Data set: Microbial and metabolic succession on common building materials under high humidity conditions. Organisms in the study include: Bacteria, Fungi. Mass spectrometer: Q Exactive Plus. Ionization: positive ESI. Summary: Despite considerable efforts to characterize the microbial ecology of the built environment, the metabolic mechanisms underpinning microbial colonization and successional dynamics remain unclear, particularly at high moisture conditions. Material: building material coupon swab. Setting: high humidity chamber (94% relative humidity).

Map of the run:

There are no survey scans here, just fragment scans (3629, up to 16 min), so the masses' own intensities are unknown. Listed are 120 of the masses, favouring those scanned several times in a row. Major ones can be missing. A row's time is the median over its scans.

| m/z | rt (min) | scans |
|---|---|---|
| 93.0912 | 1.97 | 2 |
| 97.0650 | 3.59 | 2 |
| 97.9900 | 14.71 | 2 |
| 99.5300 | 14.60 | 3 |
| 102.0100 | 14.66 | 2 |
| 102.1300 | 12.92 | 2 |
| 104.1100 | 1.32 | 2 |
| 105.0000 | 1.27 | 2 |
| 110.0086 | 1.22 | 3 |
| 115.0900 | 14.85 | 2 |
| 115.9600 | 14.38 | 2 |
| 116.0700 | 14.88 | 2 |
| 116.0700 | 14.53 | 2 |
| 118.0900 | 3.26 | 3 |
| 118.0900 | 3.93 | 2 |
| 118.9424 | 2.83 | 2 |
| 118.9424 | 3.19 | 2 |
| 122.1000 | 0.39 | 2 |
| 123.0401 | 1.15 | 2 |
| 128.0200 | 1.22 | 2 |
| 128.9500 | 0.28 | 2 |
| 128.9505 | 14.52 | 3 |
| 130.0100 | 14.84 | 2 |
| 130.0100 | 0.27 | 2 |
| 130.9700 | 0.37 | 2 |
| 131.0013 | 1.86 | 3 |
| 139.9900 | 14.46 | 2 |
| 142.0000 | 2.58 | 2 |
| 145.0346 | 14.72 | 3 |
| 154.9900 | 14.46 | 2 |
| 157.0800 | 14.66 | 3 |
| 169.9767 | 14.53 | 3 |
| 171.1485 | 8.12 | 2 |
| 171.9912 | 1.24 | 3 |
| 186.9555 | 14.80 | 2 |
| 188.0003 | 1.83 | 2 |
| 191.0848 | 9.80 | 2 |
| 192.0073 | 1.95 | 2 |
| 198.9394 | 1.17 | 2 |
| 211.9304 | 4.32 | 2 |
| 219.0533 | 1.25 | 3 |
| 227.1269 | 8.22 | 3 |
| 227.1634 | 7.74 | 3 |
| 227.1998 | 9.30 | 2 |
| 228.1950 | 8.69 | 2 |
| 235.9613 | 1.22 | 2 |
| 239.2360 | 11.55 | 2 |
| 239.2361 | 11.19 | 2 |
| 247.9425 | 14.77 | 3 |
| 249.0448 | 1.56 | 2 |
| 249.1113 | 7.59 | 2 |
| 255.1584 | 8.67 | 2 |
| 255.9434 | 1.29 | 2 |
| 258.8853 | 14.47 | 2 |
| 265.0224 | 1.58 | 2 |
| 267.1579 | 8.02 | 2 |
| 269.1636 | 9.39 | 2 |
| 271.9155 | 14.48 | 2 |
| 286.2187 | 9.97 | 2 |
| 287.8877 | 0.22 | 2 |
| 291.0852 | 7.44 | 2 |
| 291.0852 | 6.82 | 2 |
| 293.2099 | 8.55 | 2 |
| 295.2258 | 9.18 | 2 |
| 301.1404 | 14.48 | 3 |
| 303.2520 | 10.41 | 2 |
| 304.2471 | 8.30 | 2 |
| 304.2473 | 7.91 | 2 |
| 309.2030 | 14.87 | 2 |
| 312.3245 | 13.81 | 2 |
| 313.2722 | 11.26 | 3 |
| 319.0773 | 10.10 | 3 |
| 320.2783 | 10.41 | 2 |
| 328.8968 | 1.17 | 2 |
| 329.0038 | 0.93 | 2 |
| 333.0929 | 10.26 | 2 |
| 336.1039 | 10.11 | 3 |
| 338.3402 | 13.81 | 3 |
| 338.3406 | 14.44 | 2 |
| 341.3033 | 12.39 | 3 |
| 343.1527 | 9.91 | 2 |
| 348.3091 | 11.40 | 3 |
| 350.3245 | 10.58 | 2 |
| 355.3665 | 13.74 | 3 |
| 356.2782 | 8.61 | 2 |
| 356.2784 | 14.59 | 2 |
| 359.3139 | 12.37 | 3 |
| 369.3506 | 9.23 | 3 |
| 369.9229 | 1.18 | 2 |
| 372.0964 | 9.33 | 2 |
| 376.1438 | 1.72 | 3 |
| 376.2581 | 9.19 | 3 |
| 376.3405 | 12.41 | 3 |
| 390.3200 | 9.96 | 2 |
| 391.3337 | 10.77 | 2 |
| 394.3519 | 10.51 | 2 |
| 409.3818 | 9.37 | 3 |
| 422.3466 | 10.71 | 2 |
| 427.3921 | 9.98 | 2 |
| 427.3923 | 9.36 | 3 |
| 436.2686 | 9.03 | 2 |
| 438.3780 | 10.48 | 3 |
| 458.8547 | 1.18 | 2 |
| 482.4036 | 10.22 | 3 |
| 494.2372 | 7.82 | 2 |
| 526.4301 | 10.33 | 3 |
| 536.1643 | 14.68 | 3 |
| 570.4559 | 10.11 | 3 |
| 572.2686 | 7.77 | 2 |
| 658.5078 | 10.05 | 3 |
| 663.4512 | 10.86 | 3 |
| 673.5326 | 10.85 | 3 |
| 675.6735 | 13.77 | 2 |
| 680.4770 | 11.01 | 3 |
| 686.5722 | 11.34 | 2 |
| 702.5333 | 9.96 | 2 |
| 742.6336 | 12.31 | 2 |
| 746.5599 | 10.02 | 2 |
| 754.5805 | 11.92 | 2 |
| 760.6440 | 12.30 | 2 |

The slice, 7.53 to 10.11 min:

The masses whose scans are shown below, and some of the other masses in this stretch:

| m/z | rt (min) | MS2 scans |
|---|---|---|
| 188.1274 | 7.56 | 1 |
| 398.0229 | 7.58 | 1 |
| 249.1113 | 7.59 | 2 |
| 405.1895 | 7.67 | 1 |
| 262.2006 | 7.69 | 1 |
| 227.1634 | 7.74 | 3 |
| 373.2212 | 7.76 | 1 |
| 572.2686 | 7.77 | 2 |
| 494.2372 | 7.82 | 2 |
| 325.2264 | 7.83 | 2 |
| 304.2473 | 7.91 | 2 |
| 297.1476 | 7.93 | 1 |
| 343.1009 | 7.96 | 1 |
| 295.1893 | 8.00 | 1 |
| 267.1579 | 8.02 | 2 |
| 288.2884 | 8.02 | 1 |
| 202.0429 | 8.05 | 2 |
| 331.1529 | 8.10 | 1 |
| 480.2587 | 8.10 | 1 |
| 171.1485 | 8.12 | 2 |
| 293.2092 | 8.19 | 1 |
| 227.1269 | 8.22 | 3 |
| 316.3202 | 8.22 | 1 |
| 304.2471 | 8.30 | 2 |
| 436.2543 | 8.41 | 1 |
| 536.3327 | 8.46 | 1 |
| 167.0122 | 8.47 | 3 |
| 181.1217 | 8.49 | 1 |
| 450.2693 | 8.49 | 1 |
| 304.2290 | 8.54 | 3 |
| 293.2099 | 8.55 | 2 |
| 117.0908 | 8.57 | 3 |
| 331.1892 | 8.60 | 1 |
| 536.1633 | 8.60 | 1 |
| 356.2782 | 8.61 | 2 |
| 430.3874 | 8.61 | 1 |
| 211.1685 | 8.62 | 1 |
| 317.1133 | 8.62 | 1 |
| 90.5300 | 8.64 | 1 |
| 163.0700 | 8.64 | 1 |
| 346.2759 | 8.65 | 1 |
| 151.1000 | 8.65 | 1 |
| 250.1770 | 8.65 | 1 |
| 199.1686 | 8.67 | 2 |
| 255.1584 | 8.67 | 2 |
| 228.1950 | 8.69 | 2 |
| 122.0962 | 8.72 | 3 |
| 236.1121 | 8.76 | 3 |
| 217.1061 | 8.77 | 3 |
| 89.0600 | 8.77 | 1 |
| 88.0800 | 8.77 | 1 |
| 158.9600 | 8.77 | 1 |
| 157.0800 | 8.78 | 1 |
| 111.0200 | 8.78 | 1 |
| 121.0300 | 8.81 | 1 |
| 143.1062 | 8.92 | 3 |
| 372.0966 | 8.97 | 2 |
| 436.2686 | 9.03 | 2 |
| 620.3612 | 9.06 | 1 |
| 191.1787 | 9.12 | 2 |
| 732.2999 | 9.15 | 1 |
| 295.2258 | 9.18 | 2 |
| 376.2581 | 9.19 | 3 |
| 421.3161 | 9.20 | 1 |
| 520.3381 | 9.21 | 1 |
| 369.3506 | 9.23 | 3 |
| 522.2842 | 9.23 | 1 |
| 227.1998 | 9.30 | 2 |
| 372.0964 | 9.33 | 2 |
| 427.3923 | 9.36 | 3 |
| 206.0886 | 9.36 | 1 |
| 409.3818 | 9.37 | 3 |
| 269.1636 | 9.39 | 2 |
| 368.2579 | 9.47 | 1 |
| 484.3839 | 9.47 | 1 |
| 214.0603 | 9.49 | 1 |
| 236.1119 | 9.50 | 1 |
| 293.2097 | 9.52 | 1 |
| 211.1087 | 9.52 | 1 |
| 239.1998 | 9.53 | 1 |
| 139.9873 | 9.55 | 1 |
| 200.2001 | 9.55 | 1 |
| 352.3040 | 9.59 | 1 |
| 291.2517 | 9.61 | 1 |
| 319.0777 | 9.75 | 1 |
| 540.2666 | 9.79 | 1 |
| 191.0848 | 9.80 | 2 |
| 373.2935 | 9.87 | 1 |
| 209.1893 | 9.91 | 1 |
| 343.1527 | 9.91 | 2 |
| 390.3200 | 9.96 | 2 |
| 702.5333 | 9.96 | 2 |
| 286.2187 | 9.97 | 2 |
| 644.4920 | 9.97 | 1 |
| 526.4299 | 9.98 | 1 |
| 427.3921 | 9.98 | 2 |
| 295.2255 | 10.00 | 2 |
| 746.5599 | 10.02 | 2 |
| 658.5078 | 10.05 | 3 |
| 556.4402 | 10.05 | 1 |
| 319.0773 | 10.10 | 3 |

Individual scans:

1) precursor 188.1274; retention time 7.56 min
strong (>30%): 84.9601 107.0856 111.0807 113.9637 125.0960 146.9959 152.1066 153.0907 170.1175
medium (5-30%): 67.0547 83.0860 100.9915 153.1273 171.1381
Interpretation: Best ion formula, uncertain: C9H18NO3+. Estimated probability 0.82.
Fragment ions: 67.0547 C5H7+ (C4H11NO3 lost); 83.0860 C6H11+ (C3H7NO3 lost); 107.0856 C8H11+; 111.0807 C7H11O+ (C2H7NO2 lost); 125.0960 C8H13O+ (CH5NO2 lost); 152.1066 C9H14NO+ (2 H2O lost); 153.0907 C9H13O2+ (H2O + NH3 lost); 170.1175 C9H16NO2+ (H2O lost)

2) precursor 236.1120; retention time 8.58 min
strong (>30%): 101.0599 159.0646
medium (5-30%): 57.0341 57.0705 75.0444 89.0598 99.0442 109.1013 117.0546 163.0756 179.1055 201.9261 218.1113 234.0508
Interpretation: [M+NH4]+ of C9H14O6, probably triacetin, CC(=O)OCC(COC(C)=O)OC(C)=O. Estimated probability 0.71.
Possible structures for C9H14O6 [M+NH4]+ (probability): triacetin, CC(=O)OCC(COC(C)=O)OC(C)=O (0.71); 1,1-diacetyloxypropan-2-yl acetate, CC(=O)OC(C)C(OC(C)=O)OC(C)=O (0.06); something else (0.23)
Fragment ions: 57.0341 C3H5O+ (C6H13NO5 lost); 57.0705 C4H9+ (C5H9NO6 lost); 75.0444 C3H7O2+ (C6H11NO4 lost); 89.0598 C4H9O2+ (C5H9NO4 lost); 99.0442 C5H7O2+ (C4H11NO4 lost); 101.0599 C5H9O2+ (C4H9NO4 lost); 109.1013 C8H13+ (CH5NO6 lost); 117.0546 C5H9O3+ (C4H9NO3 lost); 159.0646 C7H11O4+ (C2H7NO2 lost)

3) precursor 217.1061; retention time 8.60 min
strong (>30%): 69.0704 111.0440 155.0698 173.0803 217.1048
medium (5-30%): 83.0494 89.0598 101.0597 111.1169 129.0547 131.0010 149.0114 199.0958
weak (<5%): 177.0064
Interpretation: Ranked ion formulas (unconfirmed): C10H17O5+, score 0.81. The first would be C10H16O5 as [M+H]+. Under C10H17O5+: fragments: 199.0958 C10H15O4+, 173.0803 C8H13O4+, 155.0698 C8H11O3+, 129.0547 C6H9O3+, 111.1169 C8H15+, 111.0440 C6H7O2+, 101.0597 C5H9O2+, 89.0598 C4H9O2+, 83.0494 C5H7O+, 69.0704 C5H9+.

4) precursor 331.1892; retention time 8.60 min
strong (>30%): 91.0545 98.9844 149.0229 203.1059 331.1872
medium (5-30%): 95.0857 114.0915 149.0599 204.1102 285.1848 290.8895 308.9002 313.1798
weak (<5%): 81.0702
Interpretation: Neutral losses: CH2O2 to 285.1848. Small ions: 114.0915 C6H12NO+, 95.0857 C7H11+, 91.0545 C7H7+. Often a marker: 91.0545 (benzyl or tropylium); isomers are possible.

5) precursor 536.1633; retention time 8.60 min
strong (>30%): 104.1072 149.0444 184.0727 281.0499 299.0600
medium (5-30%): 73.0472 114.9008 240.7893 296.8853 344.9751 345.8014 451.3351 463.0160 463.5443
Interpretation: Small ions: 104.1072 C5H14NO+. Often a marker: 104.1072 (choline); isomers are possible.

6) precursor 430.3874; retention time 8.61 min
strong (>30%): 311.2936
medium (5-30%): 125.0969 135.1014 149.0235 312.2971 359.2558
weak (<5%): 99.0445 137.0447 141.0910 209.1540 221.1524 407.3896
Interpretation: Ranked ion formulas (unconfirmed): C25H52NO4+, score 0.86. Under C25H52NO4+: assigned ions: 311.2936 C20H39O2+, 221.1524 C14H21O2+, 209.1540 C13H21O2+, 135.1014 C6H15O3+, 125.0969 C8H13O+, 99.0445 C5H7O2+.

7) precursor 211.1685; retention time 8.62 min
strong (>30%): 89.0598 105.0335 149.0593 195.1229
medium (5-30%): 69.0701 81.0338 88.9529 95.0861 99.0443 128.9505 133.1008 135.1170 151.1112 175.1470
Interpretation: C13H23O2+; most likely C13H22O2 as [M+H]+. No structure assigned.

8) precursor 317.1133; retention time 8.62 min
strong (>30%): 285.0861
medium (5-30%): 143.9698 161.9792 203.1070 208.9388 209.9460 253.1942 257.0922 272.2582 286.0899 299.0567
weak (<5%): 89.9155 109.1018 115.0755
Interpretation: Best ion formula, uncertain: C16H17N2O5+. Estimated probability 0.51.
Fragment ions: 109.1018 C8H13+; 115.0755 C6H11O2+; 203.1070 C13H15O2+ (C3H2N2O3 lost); 257.0922 C14H13N2O3+ (C2H4O2 lost); 285.0861 C15H13N2O4+ (CH4O lost)

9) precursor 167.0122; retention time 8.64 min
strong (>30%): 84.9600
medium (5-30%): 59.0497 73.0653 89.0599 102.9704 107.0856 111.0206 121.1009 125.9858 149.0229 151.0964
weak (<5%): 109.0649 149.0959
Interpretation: Small ions: 59.0497 C3H7O+.

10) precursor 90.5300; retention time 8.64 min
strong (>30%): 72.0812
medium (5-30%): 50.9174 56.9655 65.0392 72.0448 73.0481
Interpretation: Unassigned.

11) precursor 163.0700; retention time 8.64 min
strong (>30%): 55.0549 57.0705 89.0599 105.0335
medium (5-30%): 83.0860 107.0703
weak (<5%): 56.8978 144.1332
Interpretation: Small ions: 107.0703 C4H11O3+, 89.0599 C4H9O2+. Often a marker: 89.0599 (polyethylene glycol unit); isomers are possible.

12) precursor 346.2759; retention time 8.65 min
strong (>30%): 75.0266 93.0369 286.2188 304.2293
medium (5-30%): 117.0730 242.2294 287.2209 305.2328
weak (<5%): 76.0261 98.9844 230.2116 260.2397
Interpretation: Neutral losses: C3H6 to 304.2293. Ranked ion formulas (unconfirmed): C19H40NO2S+, score 0.23.

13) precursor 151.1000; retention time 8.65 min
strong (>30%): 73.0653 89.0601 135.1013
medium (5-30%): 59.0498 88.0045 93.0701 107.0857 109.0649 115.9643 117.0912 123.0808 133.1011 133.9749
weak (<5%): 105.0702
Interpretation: Small ions: 123.0808 C8H11O+, 109.0649 C7H9O+, 107.0857 C8H11+, 93.0701 C7H9+.

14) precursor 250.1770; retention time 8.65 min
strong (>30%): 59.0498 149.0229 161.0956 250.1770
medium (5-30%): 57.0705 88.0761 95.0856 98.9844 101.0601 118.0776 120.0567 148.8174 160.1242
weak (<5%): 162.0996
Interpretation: Ion formula C13H25NNaO2+; adduct and structure open. This ion alone may not settle the call. Much of the strong signal is not assigned to this ion.

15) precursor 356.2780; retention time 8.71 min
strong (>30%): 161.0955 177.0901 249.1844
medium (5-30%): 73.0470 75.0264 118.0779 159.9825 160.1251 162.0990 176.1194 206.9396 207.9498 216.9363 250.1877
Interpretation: Ranked ion formulas (unconfirmed): C20H38NO4+, score 0.57. Under C20H38NO4+: fragment formulas: 177.0901 C11H13O2+, 161.0955 C11H13O+.

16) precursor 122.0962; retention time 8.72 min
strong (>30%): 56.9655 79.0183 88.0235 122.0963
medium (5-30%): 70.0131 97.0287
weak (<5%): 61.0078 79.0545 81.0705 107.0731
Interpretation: Ion formula C8H12N+; adduct and structure open. This scan alone may not settle the call. Much of the strong signal is not assigned to this ion.

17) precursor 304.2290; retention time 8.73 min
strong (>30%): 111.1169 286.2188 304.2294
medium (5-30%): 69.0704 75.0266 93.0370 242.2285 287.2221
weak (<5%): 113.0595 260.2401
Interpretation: Neutral losses: H2O to 286.2188. Ranked ion formulas (unconfirmed): C16H34NO2S+, score 0.51. The first would be C16H33NO2S as [M+H]+. Under C16H34NO2S+: assigned product ions: 286.2188 C16H32NOS+, 111.1169 C8H15+, 93.0370 C3H9OS+, 75.0266 C3H7S+, 69.0704 C5H9+.

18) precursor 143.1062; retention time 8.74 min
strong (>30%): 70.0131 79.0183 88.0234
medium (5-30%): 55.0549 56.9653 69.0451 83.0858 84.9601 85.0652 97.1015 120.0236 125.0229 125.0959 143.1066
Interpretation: C8H15O2+; most likely C8H14O2 as [M+H]+. No structure assigned. Much of the strong signal is not assigned to this ion.

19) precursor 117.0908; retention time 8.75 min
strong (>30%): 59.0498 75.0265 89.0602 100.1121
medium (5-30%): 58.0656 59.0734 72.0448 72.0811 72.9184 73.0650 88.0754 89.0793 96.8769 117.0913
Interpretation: Best ion formula, uncertain: C6H13O2+. Possibly formed in the source. Estimated probability 0.76.
Fragment ions: 59.0498 C3H7O+ (C3H6O lost); 73.0650 C4H9O+ (C2H4O lost); 89.0602 C4H9O2+ (C2H4 lost); 117.0913 precursor

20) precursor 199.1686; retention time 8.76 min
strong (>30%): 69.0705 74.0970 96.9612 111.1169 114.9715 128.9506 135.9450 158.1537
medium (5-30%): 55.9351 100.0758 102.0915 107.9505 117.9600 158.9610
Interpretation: C12H23O2+; most likely C12H22O2 as [M+H]+. No structure assigned. Much of the strong signal is not assigned to this ion.

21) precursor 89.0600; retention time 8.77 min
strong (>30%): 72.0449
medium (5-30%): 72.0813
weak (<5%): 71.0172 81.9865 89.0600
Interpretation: Best ion formula, uncertain: C4H9O2+. Possibly formed in the source. Much of the strong signal is not assigned to this ion.

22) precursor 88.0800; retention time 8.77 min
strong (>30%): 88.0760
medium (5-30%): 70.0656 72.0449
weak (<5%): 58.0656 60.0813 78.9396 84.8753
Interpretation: Not annotated.

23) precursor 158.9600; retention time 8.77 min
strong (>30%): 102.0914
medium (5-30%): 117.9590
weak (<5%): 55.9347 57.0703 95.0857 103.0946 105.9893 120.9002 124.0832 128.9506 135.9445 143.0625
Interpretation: Reads as inorganic or metal-containing ion. This scan alone may not settle the call. Estimated probability 0.69.

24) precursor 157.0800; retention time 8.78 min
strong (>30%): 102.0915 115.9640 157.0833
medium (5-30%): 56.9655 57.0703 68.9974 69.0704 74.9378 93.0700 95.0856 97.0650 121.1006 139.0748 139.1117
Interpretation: Small ions: 95.0856 C7H11+, 93.0700 C7H9+, 69.0704 C5H9+, 57.0703 C4H9+.

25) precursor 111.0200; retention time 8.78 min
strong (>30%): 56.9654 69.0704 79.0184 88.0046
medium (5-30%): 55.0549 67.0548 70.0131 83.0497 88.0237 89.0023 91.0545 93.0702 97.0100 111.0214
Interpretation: No annotation.

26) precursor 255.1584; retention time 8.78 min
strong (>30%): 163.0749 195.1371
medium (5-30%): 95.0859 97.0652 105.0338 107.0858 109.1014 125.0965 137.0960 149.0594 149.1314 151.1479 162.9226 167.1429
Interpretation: Best ion formula, uncertain: C14H23O4+. Estimated probability 0.66.
Fragment ions: 95.0859 C7H11+ (C7H12O4 lost); 97.0652 C6H9O+ (C8H14O3 lost); 105.0338 C7H5O+; 107.0858 C8H11+ (C6H12O4 lost); 109.1014 C8H13+ (C6H10O4 lost); 125.0965 C8H13O+ (C6H10O3 lost); 137.0960 C9H13O+ (C5H10O3 lost); 149.1314 C11H17+ (C3H6O4 lost); 151.1479 C11H19+ (C3H4O4 lost); 167.1429 C11H19O+ (C3H4O3 lost); 195.1371 C12H19O2+ (C2H4O2 lost)

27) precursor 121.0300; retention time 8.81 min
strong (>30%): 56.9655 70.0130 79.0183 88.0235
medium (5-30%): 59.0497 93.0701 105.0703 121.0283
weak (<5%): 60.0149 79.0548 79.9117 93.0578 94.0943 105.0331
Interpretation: Best ion formula, uncertain: C7H5O2+.

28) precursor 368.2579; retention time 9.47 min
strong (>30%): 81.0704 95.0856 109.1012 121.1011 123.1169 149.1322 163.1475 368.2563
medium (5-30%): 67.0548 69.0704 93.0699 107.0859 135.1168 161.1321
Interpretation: Best ion formula, uncertain: C24H34NO2+. This scan alone may not settle the call. Estimated probability 0.76.
Fragment ions: 67.0548 C5H7+; 69.0704 C5H9+; 81.0704 C6H9+; 93.0699 C7H9+; 95.0856 C7H11+; 107.0859 C8H11+; 109.1012 C8H13+; 121.1011 C9H13+; 123.1169 C9H15+; 135.1168 C10H15+; 149.1322 C11H17+; 161.1321 C12H17+; 163.1475 C12H19+; 368.2563 precursor

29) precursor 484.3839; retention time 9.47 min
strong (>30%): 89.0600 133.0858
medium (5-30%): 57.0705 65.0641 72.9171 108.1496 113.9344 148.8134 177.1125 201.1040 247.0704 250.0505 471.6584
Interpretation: [M+NH4]+ of C24H50O8; a weak lead is CCCCCCCCCCOCCOCCOCCOCCOCCOCCOCCO or something close to it. This scan alone may not settle the call. Estimated probability 0.61.
Fragment ions: 57.0705 C4H9+; 89.0600 C4H9O2+; 133.0858 C6H13O3+; 177.1125 C8H17O4+

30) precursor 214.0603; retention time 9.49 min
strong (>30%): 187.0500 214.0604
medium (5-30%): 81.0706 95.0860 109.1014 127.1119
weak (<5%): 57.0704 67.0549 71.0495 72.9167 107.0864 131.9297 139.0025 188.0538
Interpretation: C11H8N3O2+; most likely C11H7N3O2 as [M+H]+. No structure assigned. Estimated probability 0.81.
Fragment ions: 187.0500 C10H7N2O2+ (HCN lost); 214.0604 precursor

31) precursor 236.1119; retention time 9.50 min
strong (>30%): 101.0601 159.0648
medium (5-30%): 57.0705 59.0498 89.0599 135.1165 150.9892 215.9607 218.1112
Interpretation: [M+NH4]+ of C9H14O6, probably triacetin, CC(=O)OCC(COC(C)=O)OC(C)=O. Estimated probability 0.72. Class: Carboxylic acids and derivatives.
Possible structures for C9H14O6 [M+NH4]+ (probability): triacetin, CC(=O)OCC(COC(C)=O)OC(C)=O (0.72); 1,1-diacetyloxypropan-2-yl acetate, CC(=O)OC(C)C(OC(C)=O)OC(C)=O (0.06); something else (0.22)
Fragment ions: 57.0705 C4H9+ (C5H9NO6 lost); 59.0498 C3H7O+ (C6H11NO5 lost); 89.0599 C4H9O2+ (C5H9NO4 lost); 101.0601 C5H9O2+ (C4H9NO4 lost); 159.0648 C7H11O4+ (C2H7NO2 lost)

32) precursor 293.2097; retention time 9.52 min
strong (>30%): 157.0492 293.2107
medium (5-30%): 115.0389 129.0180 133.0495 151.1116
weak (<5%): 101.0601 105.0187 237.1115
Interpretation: Ion formula C18H29O3+; adduct and structure open. This scan alone may not settle the call. Much of the strong signal is not assigned to this ion.

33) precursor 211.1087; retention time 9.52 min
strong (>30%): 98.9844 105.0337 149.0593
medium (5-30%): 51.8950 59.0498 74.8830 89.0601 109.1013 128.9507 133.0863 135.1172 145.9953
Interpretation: C8H20O4P+; most likely C8H19O4P as [M+H]+. No structure assigned.

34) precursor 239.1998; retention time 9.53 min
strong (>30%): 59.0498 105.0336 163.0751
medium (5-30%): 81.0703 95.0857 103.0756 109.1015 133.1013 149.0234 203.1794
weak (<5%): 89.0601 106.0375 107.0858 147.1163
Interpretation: C15H27O2+; most likely C15H26O2 as [M+H]+. No structure assigned.

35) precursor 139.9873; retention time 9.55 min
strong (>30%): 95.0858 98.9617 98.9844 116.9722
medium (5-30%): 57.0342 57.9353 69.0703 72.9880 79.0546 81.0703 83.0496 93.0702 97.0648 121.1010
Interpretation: Unknown.

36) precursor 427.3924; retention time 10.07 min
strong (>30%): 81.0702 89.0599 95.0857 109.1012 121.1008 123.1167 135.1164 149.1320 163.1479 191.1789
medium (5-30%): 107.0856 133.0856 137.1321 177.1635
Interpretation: C30H51O+; most likely C30H50O as [M+H]+. No structure assigned. This scan alone may not settle the call. Estimated probability 0.72.
Possible structures for C30H50O [M+H]+ (probability): Friedelin, CC1C(=O)CCC2C1(C)CCC1C2(C)CCC2(C)C3CC(C)(C)CCC3(C)CCC12C (0.35); Germanicol, CC1(C)C=C2C3CCC4C5(C)CCC(O)C(C)(C)C5CCC4(C)C3(C)CCC2(C)CC1 (0.06); CC1C(=O)CCC2C1(C)CCC1(C)C3(C)CCC4(C)CCC(C)(C)CC4C3CCC21C (0.03); something else (0.56)
Fragment ions: 81.0702 C6H9+; 95.0857 C7H11+; 107.0856 C8H11+; 109.1012 C8H13+; 121.1008 C9H13+; 123.1167 C9H15+; 135.1164 C10H15+; 137.1321 C10H17+; 149.1320 C11H17+; 163.1479 C12H19+; 177.1635 C13H21+; 191.1789 C14H23+

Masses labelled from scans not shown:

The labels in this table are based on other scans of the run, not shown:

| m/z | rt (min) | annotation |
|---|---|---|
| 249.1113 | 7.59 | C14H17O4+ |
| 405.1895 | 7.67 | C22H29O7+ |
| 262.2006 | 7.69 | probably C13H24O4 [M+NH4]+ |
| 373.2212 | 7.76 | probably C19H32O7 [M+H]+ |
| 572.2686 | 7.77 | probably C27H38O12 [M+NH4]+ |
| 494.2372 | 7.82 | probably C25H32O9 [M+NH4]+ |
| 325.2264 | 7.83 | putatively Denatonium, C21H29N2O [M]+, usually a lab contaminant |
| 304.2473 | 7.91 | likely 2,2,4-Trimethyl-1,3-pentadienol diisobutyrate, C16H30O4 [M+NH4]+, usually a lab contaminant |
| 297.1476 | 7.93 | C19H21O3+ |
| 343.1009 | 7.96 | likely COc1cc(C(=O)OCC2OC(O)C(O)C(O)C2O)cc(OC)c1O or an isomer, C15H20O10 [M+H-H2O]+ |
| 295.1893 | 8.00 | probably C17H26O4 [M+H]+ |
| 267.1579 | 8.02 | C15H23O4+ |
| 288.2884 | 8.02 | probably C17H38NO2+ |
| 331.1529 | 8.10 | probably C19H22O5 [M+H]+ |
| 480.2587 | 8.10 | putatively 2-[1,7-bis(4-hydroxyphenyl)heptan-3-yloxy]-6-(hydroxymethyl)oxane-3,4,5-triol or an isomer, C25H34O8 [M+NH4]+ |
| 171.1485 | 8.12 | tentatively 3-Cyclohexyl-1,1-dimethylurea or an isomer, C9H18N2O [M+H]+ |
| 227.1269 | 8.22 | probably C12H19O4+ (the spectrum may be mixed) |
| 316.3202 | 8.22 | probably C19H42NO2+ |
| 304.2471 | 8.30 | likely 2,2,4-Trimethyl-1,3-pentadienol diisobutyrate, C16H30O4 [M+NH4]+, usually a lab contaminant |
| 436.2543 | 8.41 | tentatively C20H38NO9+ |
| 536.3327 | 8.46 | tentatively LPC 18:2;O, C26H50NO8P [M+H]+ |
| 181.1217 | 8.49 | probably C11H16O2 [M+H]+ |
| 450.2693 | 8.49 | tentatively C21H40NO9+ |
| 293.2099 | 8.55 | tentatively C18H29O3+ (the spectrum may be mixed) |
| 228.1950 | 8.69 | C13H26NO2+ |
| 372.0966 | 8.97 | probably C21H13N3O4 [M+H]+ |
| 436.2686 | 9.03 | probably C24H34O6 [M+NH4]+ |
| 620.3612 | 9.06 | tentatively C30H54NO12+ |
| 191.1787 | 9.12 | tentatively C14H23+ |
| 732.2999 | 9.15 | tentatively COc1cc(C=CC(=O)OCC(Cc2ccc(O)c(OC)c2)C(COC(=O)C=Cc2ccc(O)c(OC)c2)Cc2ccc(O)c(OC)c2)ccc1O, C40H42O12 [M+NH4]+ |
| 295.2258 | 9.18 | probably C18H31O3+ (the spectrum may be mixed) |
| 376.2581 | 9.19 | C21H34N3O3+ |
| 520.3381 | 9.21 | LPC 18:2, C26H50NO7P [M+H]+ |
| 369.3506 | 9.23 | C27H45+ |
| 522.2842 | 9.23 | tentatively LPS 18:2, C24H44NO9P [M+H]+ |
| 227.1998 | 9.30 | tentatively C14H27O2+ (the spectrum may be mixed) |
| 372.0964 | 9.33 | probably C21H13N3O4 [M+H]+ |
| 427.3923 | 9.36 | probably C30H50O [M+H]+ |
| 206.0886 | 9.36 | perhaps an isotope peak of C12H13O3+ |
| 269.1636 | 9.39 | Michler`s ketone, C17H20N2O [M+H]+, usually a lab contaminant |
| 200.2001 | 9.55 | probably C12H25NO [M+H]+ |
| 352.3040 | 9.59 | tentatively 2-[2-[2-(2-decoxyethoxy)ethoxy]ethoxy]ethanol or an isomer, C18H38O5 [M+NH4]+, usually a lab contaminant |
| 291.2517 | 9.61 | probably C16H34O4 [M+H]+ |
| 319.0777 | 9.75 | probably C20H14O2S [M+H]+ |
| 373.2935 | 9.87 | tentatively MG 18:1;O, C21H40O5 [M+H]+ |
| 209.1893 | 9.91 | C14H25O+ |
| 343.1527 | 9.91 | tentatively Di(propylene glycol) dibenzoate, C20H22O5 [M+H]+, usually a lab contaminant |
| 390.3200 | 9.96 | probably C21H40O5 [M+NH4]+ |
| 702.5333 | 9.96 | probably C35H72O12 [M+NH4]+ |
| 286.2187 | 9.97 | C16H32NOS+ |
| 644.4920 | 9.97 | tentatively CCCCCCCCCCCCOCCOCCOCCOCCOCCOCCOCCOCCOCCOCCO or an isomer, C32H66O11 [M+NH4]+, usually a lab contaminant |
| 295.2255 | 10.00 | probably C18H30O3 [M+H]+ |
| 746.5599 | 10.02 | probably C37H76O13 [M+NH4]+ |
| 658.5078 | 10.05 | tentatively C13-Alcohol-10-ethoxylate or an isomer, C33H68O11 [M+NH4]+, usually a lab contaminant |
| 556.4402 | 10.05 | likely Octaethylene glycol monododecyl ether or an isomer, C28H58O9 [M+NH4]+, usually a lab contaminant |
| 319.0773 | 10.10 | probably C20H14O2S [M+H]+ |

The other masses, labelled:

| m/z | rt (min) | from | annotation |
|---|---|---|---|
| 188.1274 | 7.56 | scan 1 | tentatively C9H18NO3+ |
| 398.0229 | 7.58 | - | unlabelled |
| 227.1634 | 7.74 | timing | probably [M+H-H2O]+ of the molecule that gives 262.2006 (C13H24O4) |
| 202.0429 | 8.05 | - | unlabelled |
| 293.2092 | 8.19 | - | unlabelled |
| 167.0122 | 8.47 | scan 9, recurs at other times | unlabelled (perhaps background, or a peak's tail) |
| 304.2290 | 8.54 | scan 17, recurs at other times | unlabelled (perhaps background, or a peak's tail) |
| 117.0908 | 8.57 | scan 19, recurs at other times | tentatively C6H13O2+ (perhaps background, or a peak's tail) |
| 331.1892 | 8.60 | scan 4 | unlabelled |
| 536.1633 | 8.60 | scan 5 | unlabelled |
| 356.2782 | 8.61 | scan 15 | unlabelled |
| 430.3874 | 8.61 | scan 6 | unlabelled |
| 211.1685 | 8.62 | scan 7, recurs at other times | probably C13H22O2 [M+H]+ (perhaps background, or a peak's tail) |
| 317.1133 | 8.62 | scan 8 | tentatively C16H17N2O5+ |
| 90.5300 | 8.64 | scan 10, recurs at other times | unlabelled (perhaps background, or a peak's tail) |
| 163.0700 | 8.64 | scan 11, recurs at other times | unlabelled (perhaps background, or a peak's tail) |
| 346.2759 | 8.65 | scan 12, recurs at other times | unlabelled (perhaps background, or a peak's tail) |
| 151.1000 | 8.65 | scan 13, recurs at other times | unlabelled (perhaps background, or a peak's tail) |
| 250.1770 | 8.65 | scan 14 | probably C13H25NNaO2+ (the spectrum may be mixed) |
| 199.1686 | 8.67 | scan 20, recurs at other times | probably C12H22O2 [M+H]+ (the spectrum may be mixed) (perhaps background, or a peak's tail) |
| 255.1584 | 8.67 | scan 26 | tentatively C14H23O4+ |
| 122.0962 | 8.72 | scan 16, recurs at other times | probably C8H12N+ (the spectrum may be mixed) (perhaps background, or a peak's tail) |
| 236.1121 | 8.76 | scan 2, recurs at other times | likely triacetin, C9H14O6 [M+NH4]+ (perhaps background, or a peak's tail) |
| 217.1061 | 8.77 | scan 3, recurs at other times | unlabelled (perhaps background, or a peak's tail) |
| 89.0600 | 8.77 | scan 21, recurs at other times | tentatively C4H9O2+ (the spectrum may be mixed) (perhaps background, or a peak's tail) |
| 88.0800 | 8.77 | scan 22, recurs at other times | unlabelled (perhaps background, or a peak's tail) |
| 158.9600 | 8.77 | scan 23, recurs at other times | probably an inorganic or metal-containing ion (perhaps background, or a peak's tail) |
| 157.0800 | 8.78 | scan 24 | unlabelled |
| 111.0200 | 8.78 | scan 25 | unlabelled |
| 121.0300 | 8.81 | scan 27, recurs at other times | tentatively C7H5O2+ (perhaps background, or a peak's tail) |
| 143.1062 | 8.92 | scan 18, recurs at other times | probably C8H14O2 [M+H]+ (the spectrum may be mixed) (perhaps background, or a peak's tail) |
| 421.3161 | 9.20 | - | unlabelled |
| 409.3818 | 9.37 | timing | probably [M+H-H2O]+ of the molecule that gives 427.3923 (C30H50O) |
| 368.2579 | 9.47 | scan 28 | tentatively C24H34NO2+ |
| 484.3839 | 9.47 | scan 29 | tentatively CCCCCCCCCCOCCOCCOCCOCCOCCOCCOCCO or an isomer, C24H50O8 [M+NH4]+, usually a lab contaminant |
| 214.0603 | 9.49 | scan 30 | probably C11H7N3O2 [M+H]+ |
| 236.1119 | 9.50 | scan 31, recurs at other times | likely triacetin, C9H14O6 [M+NH4]+ (perhaps background, or a peak's tail) |
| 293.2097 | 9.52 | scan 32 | probably C18H29O3+ (the spectrum may be mixed) |
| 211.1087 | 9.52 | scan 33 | probably C8H19O4P [M+H]+ |
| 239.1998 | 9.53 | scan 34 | probably C15H26O2 [M+H]+ |
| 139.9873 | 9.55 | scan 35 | unlabelled |
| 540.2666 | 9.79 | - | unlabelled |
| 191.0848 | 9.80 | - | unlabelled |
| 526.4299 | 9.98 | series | likely an ethoxylated polymer, one of a series with steps of C2H4O |
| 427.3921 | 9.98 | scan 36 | probably C30H50O [M+H]+ |

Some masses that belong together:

- At 7.69 min, 2 masses probably come from one molecule, C13H24O4: 262.2006 [M+NH4]+ and 227.1634 [M+H-H2O]+.
- At 9.36 min, 2 masses probably come from one molecule, C30H50O: 427.3923 [M+H]+ and 409.3818 [M+H-H2O]+.